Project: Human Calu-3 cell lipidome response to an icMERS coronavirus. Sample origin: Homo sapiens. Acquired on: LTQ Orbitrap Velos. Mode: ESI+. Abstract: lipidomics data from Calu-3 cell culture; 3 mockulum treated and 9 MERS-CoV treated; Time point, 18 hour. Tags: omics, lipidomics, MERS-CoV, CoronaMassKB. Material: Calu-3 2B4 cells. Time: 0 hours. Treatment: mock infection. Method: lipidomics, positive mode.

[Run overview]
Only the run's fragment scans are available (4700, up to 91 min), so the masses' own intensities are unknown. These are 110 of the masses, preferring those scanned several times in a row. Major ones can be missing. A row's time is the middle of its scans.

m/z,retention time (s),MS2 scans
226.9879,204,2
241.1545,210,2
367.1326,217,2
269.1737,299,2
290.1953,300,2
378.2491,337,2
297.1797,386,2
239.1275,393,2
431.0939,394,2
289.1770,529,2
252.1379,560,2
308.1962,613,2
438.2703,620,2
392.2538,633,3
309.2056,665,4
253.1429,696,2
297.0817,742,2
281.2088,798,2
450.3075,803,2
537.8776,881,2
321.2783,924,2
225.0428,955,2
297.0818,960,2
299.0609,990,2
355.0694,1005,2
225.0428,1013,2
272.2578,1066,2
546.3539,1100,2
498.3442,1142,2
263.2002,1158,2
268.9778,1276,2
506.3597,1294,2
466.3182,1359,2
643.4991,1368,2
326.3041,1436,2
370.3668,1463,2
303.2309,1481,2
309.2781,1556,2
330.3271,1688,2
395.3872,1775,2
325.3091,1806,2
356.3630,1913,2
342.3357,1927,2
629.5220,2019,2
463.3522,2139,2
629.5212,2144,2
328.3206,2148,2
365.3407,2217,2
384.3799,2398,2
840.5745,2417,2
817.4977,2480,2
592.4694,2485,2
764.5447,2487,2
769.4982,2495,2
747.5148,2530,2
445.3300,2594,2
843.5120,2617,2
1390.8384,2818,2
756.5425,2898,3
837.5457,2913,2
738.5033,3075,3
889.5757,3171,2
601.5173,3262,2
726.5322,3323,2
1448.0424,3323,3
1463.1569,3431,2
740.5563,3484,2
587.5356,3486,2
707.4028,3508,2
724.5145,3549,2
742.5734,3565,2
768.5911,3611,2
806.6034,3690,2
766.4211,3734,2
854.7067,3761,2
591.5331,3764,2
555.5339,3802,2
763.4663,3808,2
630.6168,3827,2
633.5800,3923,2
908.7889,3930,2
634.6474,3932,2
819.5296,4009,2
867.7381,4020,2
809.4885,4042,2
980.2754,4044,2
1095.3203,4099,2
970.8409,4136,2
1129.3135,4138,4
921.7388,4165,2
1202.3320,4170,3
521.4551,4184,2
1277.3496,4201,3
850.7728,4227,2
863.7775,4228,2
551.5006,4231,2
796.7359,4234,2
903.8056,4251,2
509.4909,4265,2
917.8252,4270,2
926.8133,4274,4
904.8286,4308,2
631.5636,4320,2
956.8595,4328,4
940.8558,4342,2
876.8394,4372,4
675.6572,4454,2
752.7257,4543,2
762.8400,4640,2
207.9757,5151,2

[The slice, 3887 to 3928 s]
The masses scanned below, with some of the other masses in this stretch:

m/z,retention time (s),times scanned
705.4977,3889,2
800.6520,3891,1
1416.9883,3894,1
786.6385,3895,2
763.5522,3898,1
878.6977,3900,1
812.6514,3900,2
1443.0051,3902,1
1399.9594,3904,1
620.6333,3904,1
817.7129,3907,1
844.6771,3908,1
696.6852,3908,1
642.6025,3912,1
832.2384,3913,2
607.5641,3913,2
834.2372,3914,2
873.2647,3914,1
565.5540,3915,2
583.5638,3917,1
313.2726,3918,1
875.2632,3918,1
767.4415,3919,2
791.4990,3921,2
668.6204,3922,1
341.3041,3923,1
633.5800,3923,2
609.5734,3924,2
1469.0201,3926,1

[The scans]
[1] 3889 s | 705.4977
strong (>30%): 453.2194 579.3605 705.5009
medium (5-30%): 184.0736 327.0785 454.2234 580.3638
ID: Best ion formula, uncertain: C45H70O4P+. This scan alone may not settle the call. (p = 0.71).
Fragment ions:
- m/z 705.5009 C45H70O4P+ (precursor)
- m/z 579.3605 C36H52O4P+ (C9H18 lost)
- m/z 453.2194 C27H34O4P+
- m/z 327.0785 C18H16O4P+
Candidates for C45H69O4P [M+H]+, with the chance of each:
- tris(4-nonylphenyl) phosphate, CCCCCCCCCc1ccc(OP(=O)(Oc2ccc(CCCCCCCCC)cc2)Oc2ccc(CCCCCCCCC)cc2)cc1: 5%
- tris(2-nonylphenyl) phosphate, CCCCCCCCCc1ccccc1OP(=O)(Oc1ccccc1CCCCCCCCC)Oc1ccccc1CCCCCCCCC: 5%
- not listed: 90%

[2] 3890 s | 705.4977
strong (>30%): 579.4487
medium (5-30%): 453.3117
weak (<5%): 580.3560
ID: Best ion formula, uncertain: C45H70O4P+. This scan alone may not settle the call.

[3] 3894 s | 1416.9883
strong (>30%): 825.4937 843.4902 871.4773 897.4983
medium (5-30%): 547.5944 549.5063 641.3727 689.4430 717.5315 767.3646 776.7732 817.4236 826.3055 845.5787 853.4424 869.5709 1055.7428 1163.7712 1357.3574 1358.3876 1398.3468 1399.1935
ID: Best ion formula, uncertain: C77H144NO17P2+. Much of the strong signal is not assigned to this ion.

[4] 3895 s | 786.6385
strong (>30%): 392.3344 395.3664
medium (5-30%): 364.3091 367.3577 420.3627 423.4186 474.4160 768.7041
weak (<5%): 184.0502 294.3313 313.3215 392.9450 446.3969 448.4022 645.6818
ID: The ion is C45H89NO7P+. This scan alone may not settle the call.

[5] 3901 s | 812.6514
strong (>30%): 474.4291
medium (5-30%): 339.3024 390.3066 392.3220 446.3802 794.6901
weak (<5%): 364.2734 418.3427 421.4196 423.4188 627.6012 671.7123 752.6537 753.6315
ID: Likely formula C47H90NO7P ([M+H]+, ion C47H91NO7P+). (p = 0.92). Likely class: Glycerophospholipids. This scan alone may not settle the call.
Fragment ions:
- m/z 474.4291 C31H56NO2+
- m/z 446.3802 C32H48N+
- m/z 423.4188 C28H55O2+

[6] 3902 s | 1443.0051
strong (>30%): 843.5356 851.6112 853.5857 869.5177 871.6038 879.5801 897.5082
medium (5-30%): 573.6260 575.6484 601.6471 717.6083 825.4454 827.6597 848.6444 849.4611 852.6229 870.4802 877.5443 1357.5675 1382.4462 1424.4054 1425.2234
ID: Best ion formula, uncertain: C79H146NO17P2+. This scan alone may not settle the call. Much of the strong signal is not assigned to this ion.

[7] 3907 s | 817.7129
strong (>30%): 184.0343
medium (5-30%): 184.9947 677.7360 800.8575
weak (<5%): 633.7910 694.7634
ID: Best ion formula, uncertain: C47H98N2O6P+. This scan alone may not settle the call. Much of the strong signal is not assigned to this ion.

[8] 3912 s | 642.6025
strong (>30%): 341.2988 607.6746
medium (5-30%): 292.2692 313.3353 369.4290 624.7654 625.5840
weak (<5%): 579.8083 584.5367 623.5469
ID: Best ion formula, uncertain: C39H80NO5+. This scan alone may not settle the call.

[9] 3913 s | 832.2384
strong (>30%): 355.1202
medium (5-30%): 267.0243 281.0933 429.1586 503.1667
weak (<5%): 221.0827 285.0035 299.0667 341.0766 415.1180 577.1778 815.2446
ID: Likely siloxane background ion. This scan alone may not settle the call. (p = 0.93)

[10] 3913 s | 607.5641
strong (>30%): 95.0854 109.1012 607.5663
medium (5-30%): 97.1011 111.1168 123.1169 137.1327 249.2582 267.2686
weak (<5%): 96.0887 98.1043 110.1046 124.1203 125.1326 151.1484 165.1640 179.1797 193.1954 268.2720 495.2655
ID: The ion is C39H75O4+. (p = 1.00). Likely class: Glycerolipids.
Fragment ions:
- m/z 607.5663 C39H75O4+ (precursor)
- m/z 267.2686 C18H35O+
- m/z 249.2582 C18H33+
- m/z 165.1640 C12H21+
- m/z 151.1484 C11H19+
- m/z 137.1327 C10H17+
- m/z 125.1326 C9H17+
- m/z 123.1169 C9H15+
- m/z 111.1168 C8H15+
- m/z 109.1012 C8H13+
- m/z 97.1011 C7H13+
- m/z 95.0854 C7H11+

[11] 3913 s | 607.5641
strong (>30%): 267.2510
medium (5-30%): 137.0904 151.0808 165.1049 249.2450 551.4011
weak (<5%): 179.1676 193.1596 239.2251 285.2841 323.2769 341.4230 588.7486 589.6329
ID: The ion is C39H75O4+. This scan alone may not settle the call.

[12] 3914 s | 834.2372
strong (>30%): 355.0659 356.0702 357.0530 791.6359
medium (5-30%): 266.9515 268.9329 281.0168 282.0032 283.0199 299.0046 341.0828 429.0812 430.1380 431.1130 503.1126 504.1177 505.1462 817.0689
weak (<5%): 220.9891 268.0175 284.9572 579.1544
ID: Likely siloxane background ion. This scan alone may not settle the call. (p = 0.93)

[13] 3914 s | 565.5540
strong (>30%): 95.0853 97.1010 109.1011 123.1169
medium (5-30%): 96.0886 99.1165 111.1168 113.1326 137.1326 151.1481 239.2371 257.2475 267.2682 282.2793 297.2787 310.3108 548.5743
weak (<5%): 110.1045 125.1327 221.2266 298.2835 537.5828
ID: Best ion formula, uncertain: C37H73O3+. This ion alone may not settle the call. (p = 0.63).
Fragment ions:
- m/z 297.2787 C19H37O2+
- m/z 267.2682 C18H35O+
- m/z 257.2475 C16H33O2+
- m/z 239.2371 C16H31O+
- m/z 221.2266 C16H29+
- m/z 151.1481 C11H19+
- m/z 137.1326 C10H17+
- m/z 123.1169 C9H15+
- m/z 113.1326 C8H17+
- m/z 111.1168 C8H15+
- m/z 109.1011 C8H13+
- m/z 99.1165 C7H15+
- m/z 97.1010 C7H13+
- m/z 95.0853 C7H11+

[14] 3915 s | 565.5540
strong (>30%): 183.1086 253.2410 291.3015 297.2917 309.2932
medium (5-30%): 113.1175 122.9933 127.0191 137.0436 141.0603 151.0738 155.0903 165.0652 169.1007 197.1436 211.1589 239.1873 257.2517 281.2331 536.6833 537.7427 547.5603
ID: Best ion formula, uncertain: C37H73O3+. This ion alone may not settle the call. Much of the strong signal is not assigned to this ion.

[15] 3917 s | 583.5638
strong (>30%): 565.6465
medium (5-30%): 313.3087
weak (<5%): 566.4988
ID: Best ion formula, uncertain: C37H75O4+. This scan alone may not settle the call. Much of the strong signal is not assigned to this ion.

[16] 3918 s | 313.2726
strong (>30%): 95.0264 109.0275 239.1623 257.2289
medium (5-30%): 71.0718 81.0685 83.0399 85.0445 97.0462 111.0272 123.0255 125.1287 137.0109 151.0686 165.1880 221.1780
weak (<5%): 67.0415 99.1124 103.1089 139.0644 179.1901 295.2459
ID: Best ion formula, uncertain: C19H37O3+. This scan alone may not settle the call. Much of the strong signal is not assigned to this ion.

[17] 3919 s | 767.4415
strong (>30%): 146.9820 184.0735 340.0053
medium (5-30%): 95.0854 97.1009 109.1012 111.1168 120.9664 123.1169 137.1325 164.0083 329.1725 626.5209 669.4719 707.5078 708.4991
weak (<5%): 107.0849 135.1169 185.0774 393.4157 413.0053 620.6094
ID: Small ions: 137.1325 C10H17+, 123.1169 C9H15+, 111.1168 C8H15+, 109.1012 C8H13+, 97.1009 C7H13+, 95.0854 C7H11+. No confident formula. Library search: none.

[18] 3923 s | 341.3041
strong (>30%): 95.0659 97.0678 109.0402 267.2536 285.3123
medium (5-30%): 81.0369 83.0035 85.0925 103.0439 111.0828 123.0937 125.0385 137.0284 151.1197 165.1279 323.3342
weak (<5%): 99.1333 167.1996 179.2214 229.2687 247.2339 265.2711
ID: Best ion formula, uncertain: C21H41O3+. This scan alone may not settle the call. Much of the strong signal is not assigned to this ion.

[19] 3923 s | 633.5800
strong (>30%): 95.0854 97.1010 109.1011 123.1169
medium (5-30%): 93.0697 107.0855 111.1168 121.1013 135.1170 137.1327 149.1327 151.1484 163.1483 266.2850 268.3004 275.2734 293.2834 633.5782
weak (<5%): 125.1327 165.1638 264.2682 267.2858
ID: Best ion formula, uncertain: C41H77O4+. (p = 0.81).
Fragment ions:
- m/z 633.5782 C41H77O4+ (precursor)
- m/z 293.2834 C20H37O+
- m/z 275.2734 C20H35+
- m/z 163.1483 C12H19+
- m/z 151.1484 C11H19+
- m/z 149.1327 C11H17+
- m/z 137.1327 C10H17+
- m/z 135.1170 C10H15+
- m/z 125.1327 C9H17+
- m/z 123.1169 C9H15+
- m/z 121.1013 C9H13+
- m/z 111.1168 C8H15+
- m/z 109.1011 C8H13+
- m/z 107.0855 C8H11+
- m/z 97.1010 C7H13+
- m/z 95.0854 C7H11+
- m/z 93.0697 C7H9+

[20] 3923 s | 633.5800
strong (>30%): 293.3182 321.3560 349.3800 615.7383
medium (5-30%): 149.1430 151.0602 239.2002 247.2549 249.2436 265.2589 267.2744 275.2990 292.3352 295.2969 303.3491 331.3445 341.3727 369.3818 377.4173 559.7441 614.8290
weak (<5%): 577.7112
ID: Best ion formula, uncertain: C41H77O4+. This scan alone may not settle the call.

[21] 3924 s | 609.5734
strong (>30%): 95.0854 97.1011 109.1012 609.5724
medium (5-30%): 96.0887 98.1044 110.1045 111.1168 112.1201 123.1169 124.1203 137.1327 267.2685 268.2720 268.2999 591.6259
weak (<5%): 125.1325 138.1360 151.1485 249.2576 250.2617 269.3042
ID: Small ions: 151.1485 C11H19+, 137.1327 C10H17+, 125.1325 C9H17+, 123.1169 C9H15+, 111.1168 C8H15+, 109.1012 C8H13+, 97.1011 C7H13+, 95.0854 C7H11+. Formula candidates: C38H77N2OS+, score 0.25. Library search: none.

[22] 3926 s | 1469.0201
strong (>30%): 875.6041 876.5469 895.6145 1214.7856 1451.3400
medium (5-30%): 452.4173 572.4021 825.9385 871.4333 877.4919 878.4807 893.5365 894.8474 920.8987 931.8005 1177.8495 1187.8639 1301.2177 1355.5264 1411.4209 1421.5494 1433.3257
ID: Best ion formula, uncertain: C81H148NO17P2+. Much of the strong signal is not assigned to this ion.

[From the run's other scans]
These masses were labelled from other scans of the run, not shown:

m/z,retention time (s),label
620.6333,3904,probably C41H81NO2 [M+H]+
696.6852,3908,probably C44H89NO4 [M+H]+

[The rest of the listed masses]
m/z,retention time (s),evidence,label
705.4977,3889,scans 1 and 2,tentatively C45H70O4P+
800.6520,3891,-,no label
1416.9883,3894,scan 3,tentatively C77H144NO17P2+ (the spectrum may be mixed)
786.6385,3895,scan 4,probably C45H89NO7P+
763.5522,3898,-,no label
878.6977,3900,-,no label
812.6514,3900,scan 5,probably C47H90NO7P [M+H]+
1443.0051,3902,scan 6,tentatively C79H146NO17P2+ (the spectrum may be mixed)
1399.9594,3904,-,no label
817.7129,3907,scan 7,tentatively C47H98N2O6P+ (the spectrum may be mixed)
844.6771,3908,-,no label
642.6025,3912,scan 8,tentatively C39H80NO5+
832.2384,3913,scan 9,probably a siloxane background ion
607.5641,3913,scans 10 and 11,C39H75O4+
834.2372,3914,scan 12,probably a siloxane background ion
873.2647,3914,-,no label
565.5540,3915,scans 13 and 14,tentatively C37H73O3+
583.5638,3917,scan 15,tentatively C37H75O4+ (the spectrum may be mixed)
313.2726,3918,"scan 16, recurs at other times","tentatively C19H37O3+ (the spectrum may be mixed) (perhaps background, or a peak's tail)"
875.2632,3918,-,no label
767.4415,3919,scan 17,no label
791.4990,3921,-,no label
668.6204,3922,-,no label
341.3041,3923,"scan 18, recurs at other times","tentatively C21H41O3+ (the spectrum may be mixed) (perhaps background, or a peak's tail)"
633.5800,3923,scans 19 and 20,tentatively C41H77O4+
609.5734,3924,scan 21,no label
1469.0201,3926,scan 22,tentatively C81H148NO17P2+ (the spectrum may be mixed)